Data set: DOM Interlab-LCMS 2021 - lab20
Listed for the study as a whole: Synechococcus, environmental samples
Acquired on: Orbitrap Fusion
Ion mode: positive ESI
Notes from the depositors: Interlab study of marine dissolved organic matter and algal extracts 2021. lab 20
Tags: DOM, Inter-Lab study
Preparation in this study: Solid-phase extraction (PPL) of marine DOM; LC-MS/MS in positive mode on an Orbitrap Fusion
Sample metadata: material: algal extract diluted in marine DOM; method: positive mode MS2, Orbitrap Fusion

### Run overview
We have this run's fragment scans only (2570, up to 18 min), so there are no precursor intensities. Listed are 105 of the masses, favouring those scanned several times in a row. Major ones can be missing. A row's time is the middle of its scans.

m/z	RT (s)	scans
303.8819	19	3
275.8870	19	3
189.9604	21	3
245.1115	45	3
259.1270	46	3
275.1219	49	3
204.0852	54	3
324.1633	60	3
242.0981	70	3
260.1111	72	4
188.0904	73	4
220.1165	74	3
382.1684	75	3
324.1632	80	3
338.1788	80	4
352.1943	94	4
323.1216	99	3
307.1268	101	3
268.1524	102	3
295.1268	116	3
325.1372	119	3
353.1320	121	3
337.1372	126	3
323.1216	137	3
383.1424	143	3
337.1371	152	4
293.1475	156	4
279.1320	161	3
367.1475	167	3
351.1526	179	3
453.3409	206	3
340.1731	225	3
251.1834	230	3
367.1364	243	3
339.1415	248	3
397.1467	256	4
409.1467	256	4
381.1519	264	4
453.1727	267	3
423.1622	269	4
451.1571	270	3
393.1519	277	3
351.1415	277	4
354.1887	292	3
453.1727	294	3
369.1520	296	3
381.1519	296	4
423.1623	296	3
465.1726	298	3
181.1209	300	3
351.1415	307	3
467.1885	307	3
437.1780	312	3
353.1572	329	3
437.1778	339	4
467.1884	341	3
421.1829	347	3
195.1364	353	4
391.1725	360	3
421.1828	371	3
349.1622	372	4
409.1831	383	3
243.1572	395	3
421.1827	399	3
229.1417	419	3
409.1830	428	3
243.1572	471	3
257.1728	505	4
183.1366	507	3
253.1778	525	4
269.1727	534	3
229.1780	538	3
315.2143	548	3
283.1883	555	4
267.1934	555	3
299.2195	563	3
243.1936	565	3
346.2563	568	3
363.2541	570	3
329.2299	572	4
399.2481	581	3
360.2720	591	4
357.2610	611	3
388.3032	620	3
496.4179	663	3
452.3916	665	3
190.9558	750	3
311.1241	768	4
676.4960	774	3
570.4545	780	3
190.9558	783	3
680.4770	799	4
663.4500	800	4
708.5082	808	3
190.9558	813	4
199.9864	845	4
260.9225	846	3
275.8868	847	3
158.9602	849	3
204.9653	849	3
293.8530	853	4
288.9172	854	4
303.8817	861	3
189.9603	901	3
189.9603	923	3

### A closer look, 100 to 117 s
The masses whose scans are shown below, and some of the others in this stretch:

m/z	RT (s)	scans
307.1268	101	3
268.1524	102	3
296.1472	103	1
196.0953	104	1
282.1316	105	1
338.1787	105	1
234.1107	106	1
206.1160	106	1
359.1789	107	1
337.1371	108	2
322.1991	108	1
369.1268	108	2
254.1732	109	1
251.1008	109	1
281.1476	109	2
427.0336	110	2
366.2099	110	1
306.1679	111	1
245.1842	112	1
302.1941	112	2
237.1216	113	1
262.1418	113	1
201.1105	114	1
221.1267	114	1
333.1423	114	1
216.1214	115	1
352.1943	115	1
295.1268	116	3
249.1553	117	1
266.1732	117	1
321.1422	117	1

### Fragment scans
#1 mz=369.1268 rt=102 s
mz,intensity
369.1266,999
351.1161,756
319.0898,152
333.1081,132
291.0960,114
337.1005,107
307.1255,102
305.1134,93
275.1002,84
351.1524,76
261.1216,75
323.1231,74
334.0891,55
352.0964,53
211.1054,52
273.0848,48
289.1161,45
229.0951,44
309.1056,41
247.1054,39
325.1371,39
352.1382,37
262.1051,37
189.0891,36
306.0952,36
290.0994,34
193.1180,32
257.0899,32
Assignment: C16H21N2O8+; most likely C16H20N2O8 as [M+H]+. No structure assigned.
Assigned peaks: 369.1266 C16H21N2O8+ precursor; 351.1161 C16H19N2O7+ (loss of H2O); 337.1005 C15H17N2O7+ (loss of CH4O); 334.0891 C16H16NO7+ (loss of H2O + NH3); 325.1371 C15H21N2O6+ (loss of CO2); 319.0898 C15H15N2O6+; 309.1056 C14H17N2O6+ (loss of C2H4O2); 307.1255 C15H19N2O5+ (loss of CH2O3); 306.0952 C15H16NO6+ (loss of CH5NO2); 290.0994 C15H16NO5+ (loss of CH5NO3); 289.1161 C15H17N2O4+ (loss of CH4O4); 275.1002 C14H15N2O4+ (loss of C2H6O4); 273.0848 C14H13N2O4+; 262.1051 C14H16NO4+; 261.1216 C14H17N2O3+; 257.0899 C14H13N2O3+; 247.1054 C13H15N2O3+; 229.0951 C13H13N2O2+; 211.1054 C10H15N2O3+; 189.0891 C12H13O2+

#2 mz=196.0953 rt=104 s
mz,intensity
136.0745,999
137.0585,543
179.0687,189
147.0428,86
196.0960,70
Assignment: Putatively Tyrosine methyl ester (C10H13NO3, [M+H]+): COC(=O)C(N)Cc1ccc(O)cc1.
Assigned peaks: 196.0960 C10H14NO3+ precursor; 179.0687 C10H11O3+ (loss of NH3); 147.0428 C9H7O2+; 137.0585 C8H9O2+ (loss of C2H5NO); 136.0745 C8H10NO+ tyrosine immonium

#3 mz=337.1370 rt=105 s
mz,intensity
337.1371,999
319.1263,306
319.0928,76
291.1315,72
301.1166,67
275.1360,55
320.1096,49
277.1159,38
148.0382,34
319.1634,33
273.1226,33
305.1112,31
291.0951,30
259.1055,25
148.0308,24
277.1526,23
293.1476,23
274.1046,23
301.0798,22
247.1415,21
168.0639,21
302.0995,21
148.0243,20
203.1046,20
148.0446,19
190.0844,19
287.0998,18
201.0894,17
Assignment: C16H21N2O6+; most likely C16H20N2O6 as [M+H]+. No structure assigned.
Assigned peaks: 337.1371 C16H21N2O6+ precursor; 320.1096 C16H18NO6+ (loss of NH3); 319.1263 C16H19N2O5+ (loss of H2O); 305.1112 C15H17N2O5+ (loss of CH4O); 302.0995 C16H16NO5+ (loss of H2O + NH3); 293.1476 C15H21N2O4+ (loss of CO2); 291.1315 C15H19N2O4+ (loss of CH2O2); 291.0951 C14H15N2O5+ (loss of C2H6O); 287.0998 C15H15N2O4+; 277.1159 C14H17N2O4+ (loss of C2H4O2); 275.1360 C15H19N2O3+ (loss of CH2O3); 274.1046 C15H16NO4+ (loss of CH5NO2); 259.1055 C14H15N2O3+ (loss of C2H6O3); 247.1415 C14H19N2O2+ (loss of C2H2O4); 203.1046 C13H15O2+; 201.0894 C13H13O2+; 190.0844 C11H12NO2+; 168.0639 C8H10NO3+; 148.0382 C8H6NO2+

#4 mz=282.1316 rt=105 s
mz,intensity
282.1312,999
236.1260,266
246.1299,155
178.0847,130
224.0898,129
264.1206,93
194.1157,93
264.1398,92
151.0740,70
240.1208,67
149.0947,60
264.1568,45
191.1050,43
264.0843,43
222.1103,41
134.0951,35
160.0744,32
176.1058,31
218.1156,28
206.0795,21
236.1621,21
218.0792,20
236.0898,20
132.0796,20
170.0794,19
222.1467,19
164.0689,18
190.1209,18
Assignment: C14H20NO5+; most likely C14H19NO5 as [M+H]+. No structure assigned.
Assigned peaks: 282.1312 C14H20NO5+ precursor; 264.1206 C14H18NO4+ (loss of H2O); 240.1208 C12H18NO4+ (loss of C2H2O); 236.1260 C13H18NO3+ (loss of CH2O2); 236.0898 C12H14NO4+ (loss of C2H6O); 224.0898 C11H14NO4+ (loss of C3H6O); 222.1103 C12H16NO3+ (loss of C2H4O2); 218.1156 C13H16NO2+ (loss of CH2O2 + H2O); 218.0792 C12H12NO3+; 206.0795 C11H12NO3+ (loss of C3H8O2); 194.1157 C11H16NO2+ (loss of C3H4O3); 191.1050 C12H15O2+ (loss of C2H5NO3); 190.1209 C12H16NO+ (loss of C2H4O4); 178.0847 C10H12NO2+; 176.1058 C11H14NO+; 170.0794 C8H12NO3+; 164.0689 C9H10NO2+; 160.0744 C10H10NO+; 151.0740 C9H11O2+; 149.0947 C10H13O+; 134.0951 C9H12N+; 132.0796 C9H10N+
Candidates for C14H19NO5 [M+H]+, with the chance of each: CC(=O)C=CC=C(C)C1CNC(C(=O)O)C1CC(=O)O (in silico) (0.22); none of these (0.78)

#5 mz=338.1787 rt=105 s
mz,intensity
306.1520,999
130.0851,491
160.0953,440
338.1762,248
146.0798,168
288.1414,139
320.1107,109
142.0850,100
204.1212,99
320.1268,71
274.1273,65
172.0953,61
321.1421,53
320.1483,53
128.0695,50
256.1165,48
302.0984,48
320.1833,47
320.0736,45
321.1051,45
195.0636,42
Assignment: C14H28NO8+; most likely C14H27NO8 as [M+H]+. No structure assigned.
Assigned peaks: 338.1762 C14H28NO8+ precursor; 306.1520 C13H24NO7+ (loss of CH4O); 288.1414 C13H22NO6+; 256.1165 C12H18NO5+; 204.1212 C9H18NO4+; 172.0953 C8H14NO3+; 160.0953 C7H14NO3+; 146.0798 C6H12NO3+; 142.0850 C7H12NO2+; 130.0851 C6H12NO2+; 128.0695 C6H10NO2+

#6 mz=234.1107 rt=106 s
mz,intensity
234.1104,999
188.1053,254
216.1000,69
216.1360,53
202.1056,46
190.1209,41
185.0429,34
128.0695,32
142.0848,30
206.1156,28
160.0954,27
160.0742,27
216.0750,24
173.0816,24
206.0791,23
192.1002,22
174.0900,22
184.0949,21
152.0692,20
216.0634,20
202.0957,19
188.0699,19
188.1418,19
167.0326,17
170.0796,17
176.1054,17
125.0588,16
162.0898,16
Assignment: Ion formula C13H16NO3+; adduct and structure open.
Assigned peaks: 234.1104 C13H16NO3+ precursor; 216.1000 C13H14NO2+ (loss of H2O); 206.1156 C12H16NO2+ (loss of CO); 206.0791 C11H12NO3+ (loss of C2H4); 192.1002 C11H14NO2+ (loss of C2H2O); 190.1209 C12H16NO+ (loss of CO2); 188.1053 C12H14NO+ (loss of CH2O2); 188.0699 C11H10NO2+ (loss of C2H6O); 184.0949 C9H14NO3+ (loss of C4H2); 176.1054 C11H14NO+ (loss of C2H2O2); 174.0900 C11H12NO+ (loss of C2H4O2); 170.0796 C8H12NO3+ (loss of C5H4); 162.0898 C10H12NO+ (loss of C3H4O2); 160.0742 C10H10NO+ (loss of C3H6O2); 152.0692 C8H10NO2+ (loss of C5H6O); 142.0848 C7H12NO2+ (loss of C6H4O); 128.0695 C6H10NO2+; 125.0588 C7H9O2+

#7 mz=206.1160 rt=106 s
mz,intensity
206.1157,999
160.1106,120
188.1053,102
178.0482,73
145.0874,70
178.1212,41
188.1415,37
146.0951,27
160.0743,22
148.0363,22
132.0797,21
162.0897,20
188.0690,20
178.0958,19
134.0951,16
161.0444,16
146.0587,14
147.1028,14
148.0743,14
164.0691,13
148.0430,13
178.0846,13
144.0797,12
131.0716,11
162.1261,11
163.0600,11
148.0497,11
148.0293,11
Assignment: Ion formula C12H16NO2+; adduct and structure open.
Assigned peaks: 206.1157 C12H16NO2+ precursor; 188.1053 C12H14NO+ (loss of H2O); 178.1212 C11H16NO+ (loss of CO); 178.0846 C10H12NO2+ (loss of C2H4); 164.0691 C9H10NO2+ (loss of C3H6); 162.1261 C11H16N+ (loss of CO2); 162.0897 C10H12NO+ (loss of C2H4O); 160.1106 C11H14N+ (loss of CH2O2); 160.0743 C10H10NO+ (loss of C2H6O); 148.0743 C9H10NO+ (loss of C3H6O); 147.1028 C10H13N+•; 146.0951 C10H12N+ (loss of C2H4O2); 146.0587 C9H8NO+ (loss of C3H8O); 145.0874 C10H11N+•; 144.0797 C10H10N+ (loss of C2H6O2); 134.0951 C9H12N+ (loss of C3H4O2); 132.0797 C9H10N+ (loss of C3H6O2)

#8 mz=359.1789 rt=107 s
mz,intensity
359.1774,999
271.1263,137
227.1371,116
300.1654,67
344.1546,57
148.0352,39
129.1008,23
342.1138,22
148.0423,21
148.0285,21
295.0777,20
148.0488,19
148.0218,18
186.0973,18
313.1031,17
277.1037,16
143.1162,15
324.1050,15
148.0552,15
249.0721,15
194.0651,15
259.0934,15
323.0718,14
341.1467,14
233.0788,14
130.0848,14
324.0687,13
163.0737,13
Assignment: Tentative formulas, best first: C16H27N2O7+ 0.74. The first would be C16H26N2O7 as [M+H]+. If C16H27N2O7+: fragments: 277.1037 C15H17O5+, 271.1263 C12H19N2O5+, 259.0934 C15H15O4+, 233.0788 C13H13O4+, 227.1371 C11H19N2O3+, 194.0651 C6H12NO6+, 163.0737 C10H11O2+, 148.0218 C4H6NO5+, 143.1162 C7H15N2O+, 130.0848 C6H12NO2+, 129.1008 C6H13N2O+. Losses from the precursor: C5H8O4 to 227.1371.

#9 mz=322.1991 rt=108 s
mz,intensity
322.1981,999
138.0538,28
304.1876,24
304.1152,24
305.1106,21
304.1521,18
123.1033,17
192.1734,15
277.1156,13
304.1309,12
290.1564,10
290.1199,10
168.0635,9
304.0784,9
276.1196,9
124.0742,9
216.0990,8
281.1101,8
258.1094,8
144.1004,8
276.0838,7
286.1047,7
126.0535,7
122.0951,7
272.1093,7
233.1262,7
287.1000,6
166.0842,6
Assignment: Ion formula probably C18H28NO4+. A better scan would help confirm this.

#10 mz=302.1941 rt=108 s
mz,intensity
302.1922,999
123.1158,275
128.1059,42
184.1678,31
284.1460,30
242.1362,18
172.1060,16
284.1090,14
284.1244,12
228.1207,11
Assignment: C15H28NO5+; most likely C15H27NO5 as [M+H]+. No structure assigned.
Assigned peaks: 302.1922 C15H28NO5+ precursor; 242.1362 C12H20NO4+ (loss of C3H8O); 228.1207 C11H18NO4+ (loss of C4H10O); 184.1678 C11H22NO+; 128.1059 C7H14NO+; 123.1158 C9H15+
Candidates for C15H27NO5 [M+H]+, with the chance of each: CC1(C)CC(OC(=O)CCC(=O)O)CC(C)(C)N1CCO (0.10); none of these (0.90)

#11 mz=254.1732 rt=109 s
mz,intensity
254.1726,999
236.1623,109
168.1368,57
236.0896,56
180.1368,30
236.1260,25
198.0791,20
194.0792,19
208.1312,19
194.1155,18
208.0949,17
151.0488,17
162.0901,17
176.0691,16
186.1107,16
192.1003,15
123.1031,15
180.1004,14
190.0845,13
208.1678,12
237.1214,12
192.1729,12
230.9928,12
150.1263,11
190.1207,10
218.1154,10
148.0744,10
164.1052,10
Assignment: Ion formula probably C14H24NO3+.
Assigned peaks: 254.1726 C14H24NO3+ precursor; 236.1623 C14H22NO2+ (loss of H2O); 208.1678 C13H22NO+ (loss of CH2O2); 208.1312 C12H18NO2+ (loss of C2H6O); 194.1155 C11H16NO2+ (loss of C3H8O); 192.1729 C13H22N+ (loss of CH2O3); 192.1003 C11H14NO2+; 190.1207 C12H16NO+; 186.1107 C9H16NO3+ (loss of C5H8); 180.1368 C11H18NO+ (loss of C3H6O2); 180.1004 C10H14NO2+ (loss of C4H10O); 168.1368 C10H18NO+ (loss of C4H6O2); 164.1052 C10H14NO+ (loss of C4H10O2); 150.1263 C10H16N+

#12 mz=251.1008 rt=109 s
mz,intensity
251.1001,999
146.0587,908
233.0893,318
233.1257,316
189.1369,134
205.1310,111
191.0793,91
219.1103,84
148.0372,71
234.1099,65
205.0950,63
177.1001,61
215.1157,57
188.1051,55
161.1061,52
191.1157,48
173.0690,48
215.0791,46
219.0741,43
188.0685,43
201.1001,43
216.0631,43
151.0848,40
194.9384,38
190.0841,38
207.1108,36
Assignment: Ion formula C12H15N2O4+; adduct and structure open.
Assigned peaks: 251.1001 C12H15N2O4+ precursor; 233.0893 C12H13N2O3+ (loss of H2O); 219.0741 C11H11N2O3+ (loss of CH4O); 216.0631 C12H10NO3+ (loss of H2O + NH3); 215.0791 C12H11N2O2+ (loss of 2 H2O); 207.1108 C11H15N2O2+ (loss of CO2); 205.0950 C11H13N2O2+ (loss of CH2O2); 191.0793 C10H11N2O2+ (loss of C2H4O2); 190.0841 C11H12NO2+ (loss of CH3NO2); 188.0685 C11H10NO2+ (loss of CH5NO2); 177.1001 C10H13N2O+ (loss of C2H2O3); 173.0690 C10H9N2O+ (loss of C2H6O3); 161.1061 C10H13N2+ (loss of C2H2O4); 151.0848 C8H11N2O+; 148.0372 C8H6NO2+; 146.0587 C9H8NO+

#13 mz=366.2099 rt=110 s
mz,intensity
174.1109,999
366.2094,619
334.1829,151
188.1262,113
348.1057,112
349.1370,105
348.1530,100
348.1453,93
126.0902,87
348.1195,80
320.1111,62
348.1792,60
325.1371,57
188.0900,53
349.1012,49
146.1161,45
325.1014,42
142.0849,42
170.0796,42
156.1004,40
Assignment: C16H32NO8+; most likely C16H31NO8 as [M+H]+. No structure assigned.
Assigned peaks: 366.2094 C16H32NO8+ precursor; 334.1829 C15H28NO7+ (loss of CH4O); 188.1262 C9H18NO3+; 188.0900 C8H14NO4+; 174.1109 C8H16NO3+; 170.0796 C8H12NO3+; 156.1004 C8H14NO2+; 146.1161 C7H16NO2+; 142.0849 C7H12NO2+; 126.0902 C7H12NO+

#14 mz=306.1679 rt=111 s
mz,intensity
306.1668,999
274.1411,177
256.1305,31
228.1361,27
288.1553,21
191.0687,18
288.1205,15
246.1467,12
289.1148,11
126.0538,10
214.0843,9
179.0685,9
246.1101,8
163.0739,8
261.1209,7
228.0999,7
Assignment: C17H24NO4+; most likely C17H23NO4 as [M+H]+. No structure assigned.
Assigned peaks: 306.1668 C17H24NO4+ precursor; 274.1411 C16H20NO3+ (loss of CH4O); 256.1305 C16H18NO2+; 246.1467 C15H20NO2+ (loss of C2H4O2); 246.1101 C14H16NO3+ (loss of C3H8O); 228.1361 C15H18NO+ (loss of C2H6O3); 228.0999 C14H14NO2+; 191.0687 C11H11O3+; 179.0685 C10H11O3+; 163.0739 C10H11O2+; 126.0538 C6H8NO2+
Candidates for C17H23NO4 [M+H]+, with the chance of each: COC1CC=C2CCN3CCCC4(O)COC(=O)C=C4C23C1 (0.34); COC1CC=C2CCN3CCCC4(CO)OC(=O)C=C4C23C1 (0.09); none of these (0.57)

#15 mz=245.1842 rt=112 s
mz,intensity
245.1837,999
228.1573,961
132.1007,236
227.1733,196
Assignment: Ion formula C12H25N2O3+; adduct and structure open. A better scan would help confirm this.
Assigned peaks: 245.1837 C12H25N2O3+ precursor; 228.1573 C12H22NO3+ (loss of NH3); 227.1733 C12H23N2O2+ (loss of H2O); 132.1007 C6H14NO2+

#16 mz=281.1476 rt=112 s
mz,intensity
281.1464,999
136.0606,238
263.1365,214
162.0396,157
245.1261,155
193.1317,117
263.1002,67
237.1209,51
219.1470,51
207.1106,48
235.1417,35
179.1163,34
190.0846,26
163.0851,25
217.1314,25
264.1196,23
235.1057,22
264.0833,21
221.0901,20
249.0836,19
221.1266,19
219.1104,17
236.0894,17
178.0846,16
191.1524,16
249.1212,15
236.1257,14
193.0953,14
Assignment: Ion formula probably C14H21N2O4+.
Assigned peaks: 281.1464 C14H21N2O4+ precursor; 263.1365 C14H19N2O3+ (loss of H2O); 249.1212 C13H17N2O3+ (loss of CH4O); 245.1261 C14H17N2O2+ (loss of 2 H2O); 237.1209 C12H17N2O3+ (loss of C2H4O); 236.1257 C13H18NO3+ (loss of CH3NO); 236.0894 C12H14NO4+ (loss of C2H7N); 235.1417 C13H19N2O2+ (loss of CH2O2); 235.1057 C12H15N2O3+ (loss of C2H6O); 221.1266 C12H17N2O2+ (loss of C2H4O2); 221.0901 C11H13N2O3+ (loss of C3H8O); 219.1470 C13H19N2O+ (loss of CH2O3); 219.1104 C12H15N2O2+ (loss of C2H6O2); 217.1314 C13H17N2O+ (loss of CH2O2 + H2O); 207.1106 C11H15N2O2+ (loss of C3H6O2); 193.1317 C11H17N2O+ (loss of C3H4O3); 193.0953 C10H13N2O2+ (loss of C4H8O2); 191.1524 C12H19N2+ (loss of C2H2O4); 190.0846 C11H12NO2+ (loss of C3H9NO2); 179.1163 C10H15N2O+; 178.0846 C10H12NO2+; 163.0851 C9H11N2O+

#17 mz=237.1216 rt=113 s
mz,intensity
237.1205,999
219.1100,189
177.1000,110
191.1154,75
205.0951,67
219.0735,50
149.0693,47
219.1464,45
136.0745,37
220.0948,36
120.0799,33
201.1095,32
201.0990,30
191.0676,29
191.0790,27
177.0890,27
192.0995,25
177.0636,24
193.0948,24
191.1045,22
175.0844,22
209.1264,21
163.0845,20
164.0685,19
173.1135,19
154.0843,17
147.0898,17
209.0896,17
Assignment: Ion formula C12H17N2O3+; adduct and structure open.
Assigned peaks: 237.1205 C12H17N2O3+ precursor; 220.0948 C12H14NO3+ (loss of NH3); 219.1100 C12H15N2O2+ (loss of H2O); 209.1264 C11H17N2O2+ (loss of CO); 209.0896 C10H13N2O3+ (loss of C2H4); 205.0951 C11H13N2O2+ (loss of CH4O); 193.0948 C10H13N2O2+ (loss of C2H4O); 192.0995 C11H14NO2+ (loss of CH3NO); 191.1154 C11H15N2O+ (loss of CH2O2); 191.0790 C10H11N2O2+ (loss of C2H6O); 191.0676 C11H11O3+ (loss of CH6N2); 177.1000 C10H13N2O+ (loss of C2H4O2); 177.0890 C11H13O2+ (loss of CH4N2O); 177.0636 C9H9N2O2+ (loss of C3H8O); 175.0844 C10H11N2O+ (loss of C2H6O2); 164.0685 C9H10NO2+ (loss of C3H7NO); 163.0845 C9H11N2O+ (loss of C3H6O2); 154.0843 C8H12NO2+ (loss of C4H5NO); 149.0693 C8H9N2O+ (loss of C4H8O2); 147.0898 C9H11N2+ (loss of C3H6O3); 136.0745 C8H10NO+; 120.0799 C8H10N+

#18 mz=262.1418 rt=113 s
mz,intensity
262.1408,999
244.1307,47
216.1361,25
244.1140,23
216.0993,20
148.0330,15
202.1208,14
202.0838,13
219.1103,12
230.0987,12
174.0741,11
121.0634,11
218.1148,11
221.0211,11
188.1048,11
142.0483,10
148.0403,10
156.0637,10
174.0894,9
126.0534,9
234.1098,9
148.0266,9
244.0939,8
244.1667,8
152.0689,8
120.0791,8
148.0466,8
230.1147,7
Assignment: Ion formula C15H20NO3+; adduct and structure open.
Assigned peaks: 262.1408 C15H20NO3+ precursor; 244.1307 C15H18NO2+ (loss of H2O); 234.1098 C13H16NO3+ (loss of C2H4); 230.1147 C14H16NO2+ (loss of CH4O); 218.1148 C13H16NO2+ (loss of C2H4O); 216.1361 C14H18NO+ (loss of CH2O2); 216.0993 C13H14NO2+ (loss of C2H6O); 202.1208 C13H16NO+ (loss of C2H4O2); 202.0838 C12H12NO2+ (loss of C3H8O); 188.1048 C12H14NO+ (loss of C3H6O2); 174.0894 C11H12NO+ (loss of C4H8O2); 156.0637 C7H10NO3+; 152.0689 C8H10NO2+; 142.0483 C6H8NO3+; 126.0534 C6H8NO2+; 121.0634 C8H9O+; 120.0791 C8H10N+
Candidates for C15H19NO3 [M+H]+, with the chance of each: CC1=C2C3OC(=O)C(C)C3CCC2(C)C=CC1=NO (0.13); none of these (0.87)

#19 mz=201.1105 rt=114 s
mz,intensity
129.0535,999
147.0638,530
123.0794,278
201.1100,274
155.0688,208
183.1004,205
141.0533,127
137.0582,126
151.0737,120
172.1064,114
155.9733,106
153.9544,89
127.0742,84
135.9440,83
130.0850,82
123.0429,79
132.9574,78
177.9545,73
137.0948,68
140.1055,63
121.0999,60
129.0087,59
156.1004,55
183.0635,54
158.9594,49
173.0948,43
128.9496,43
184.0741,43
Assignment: Ion formula C10H17O4+; adduct and structure open.
Assigned peaks: 201.1100 C10H17O4+ precursor; 183.1004 C10H15O3+ (loss of H2O); 155.0688 C8H11O3+ (loss of C2H6O); 151.0737 C9H11O2+; 147.0638 C6H11O4+ (loss of C4H6); 141.0533 C7H9O3+ (loss of C3H8O); 137.0948 C9H13O+ (loss of CH2O2 + H2O); 137.0582 C8H9O2+; 129.0535 C6H9O3+ (loss of C4H8O); 127.0742 C7H11O2+ (loss of C3H6O2); 123.0794 C8H11O+ (loss of C2H6O3); 123.0429 C7H7O2+; 121.0999 C9H13+ (loss of CH4O4)

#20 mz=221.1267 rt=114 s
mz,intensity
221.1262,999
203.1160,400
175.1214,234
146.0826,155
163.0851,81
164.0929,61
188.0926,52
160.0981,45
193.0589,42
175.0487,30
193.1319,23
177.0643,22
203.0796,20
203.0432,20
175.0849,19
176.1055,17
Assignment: Ion formula C12H17N2O2+; adduct and structure open.
Assigned peaks: 221.1262 C12H17N2O2+ precursor; 203.1160 C12H15N2O+ (loss of H2O); 193.1319 C11H17N2O+ (loss of CO); 188.0926 C11H12N2O+•; 177.0643 C9H9N2O2+ (loss of C3H8); 176.1055 C11H14NO+ (loss of CH3NO); 175.1214 C11H15N2+ (loss of CH2O2); 175.0849 C10H11N2O+ (loss of C2H6O); 164.0929 C9H12N2O+•; 163.0851 C9H11N2O+ (loss of C3H6O); 160.0981 C10H12N2+•; 146.0826 C9H10N2+•

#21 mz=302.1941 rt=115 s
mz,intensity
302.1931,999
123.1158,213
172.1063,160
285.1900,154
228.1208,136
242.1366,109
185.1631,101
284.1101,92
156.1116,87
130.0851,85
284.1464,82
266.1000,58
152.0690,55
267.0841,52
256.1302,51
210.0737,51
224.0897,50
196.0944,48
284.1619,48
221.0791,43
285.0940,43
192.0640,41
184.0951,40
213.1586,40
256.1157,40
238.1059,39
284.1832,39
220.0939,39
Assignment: Ion formula probably C15H28NO5+. A better scan would help confirm this.

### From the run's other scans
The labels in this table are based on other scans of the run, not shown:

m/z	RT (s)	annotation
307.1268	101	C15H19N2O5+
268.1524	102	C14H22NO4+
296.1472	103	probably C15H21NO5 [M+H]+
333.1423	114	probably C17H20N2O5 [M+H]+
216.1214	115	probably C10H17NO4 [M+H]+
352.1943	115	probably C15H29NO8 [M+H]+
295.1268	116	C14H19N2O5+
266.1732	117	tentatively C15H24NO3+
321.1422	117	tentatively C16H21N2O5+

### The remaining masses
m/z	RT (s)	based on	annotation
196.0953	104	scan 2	putatively Tyrosine methyl ester, C10H13NO3 [M+H]+
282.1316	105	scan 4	probably C14H19NO5 [M+H]+
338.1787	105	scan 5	probably C14H27NO8 [M+H]+
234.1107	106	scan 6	C13H16NO3+
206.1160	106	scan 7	C12H16NO2+
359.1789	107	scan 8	unassigned
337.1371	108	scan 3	probably C16H20N2O6 [M+H]+
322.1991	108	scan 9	tentatively C18H28NO4+
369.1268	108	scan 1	probably C16H20N2O8 [M+H]+
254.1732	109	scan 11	tentatively C14H24NO3+
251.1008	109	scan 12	C12H15N2O4+
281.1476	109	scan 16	tentatively C14H21N2O4+
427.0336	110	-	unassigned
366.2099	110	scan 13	probably C16H31NO8 [M+H]+
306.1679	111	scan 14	probably C17H23NO4 [M+H]+
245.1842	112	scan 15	probably C12H25N2O3+
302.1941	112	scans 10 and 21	probably C15H27NO5 [M+H]+
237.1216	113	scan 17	C12H17N2O3+
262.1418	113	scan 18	C15H20NO3+
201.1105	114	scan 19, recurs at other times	C10H17O4+ (perhaps background, or a peak's tail)
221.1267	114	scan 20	C12H17N2O2+
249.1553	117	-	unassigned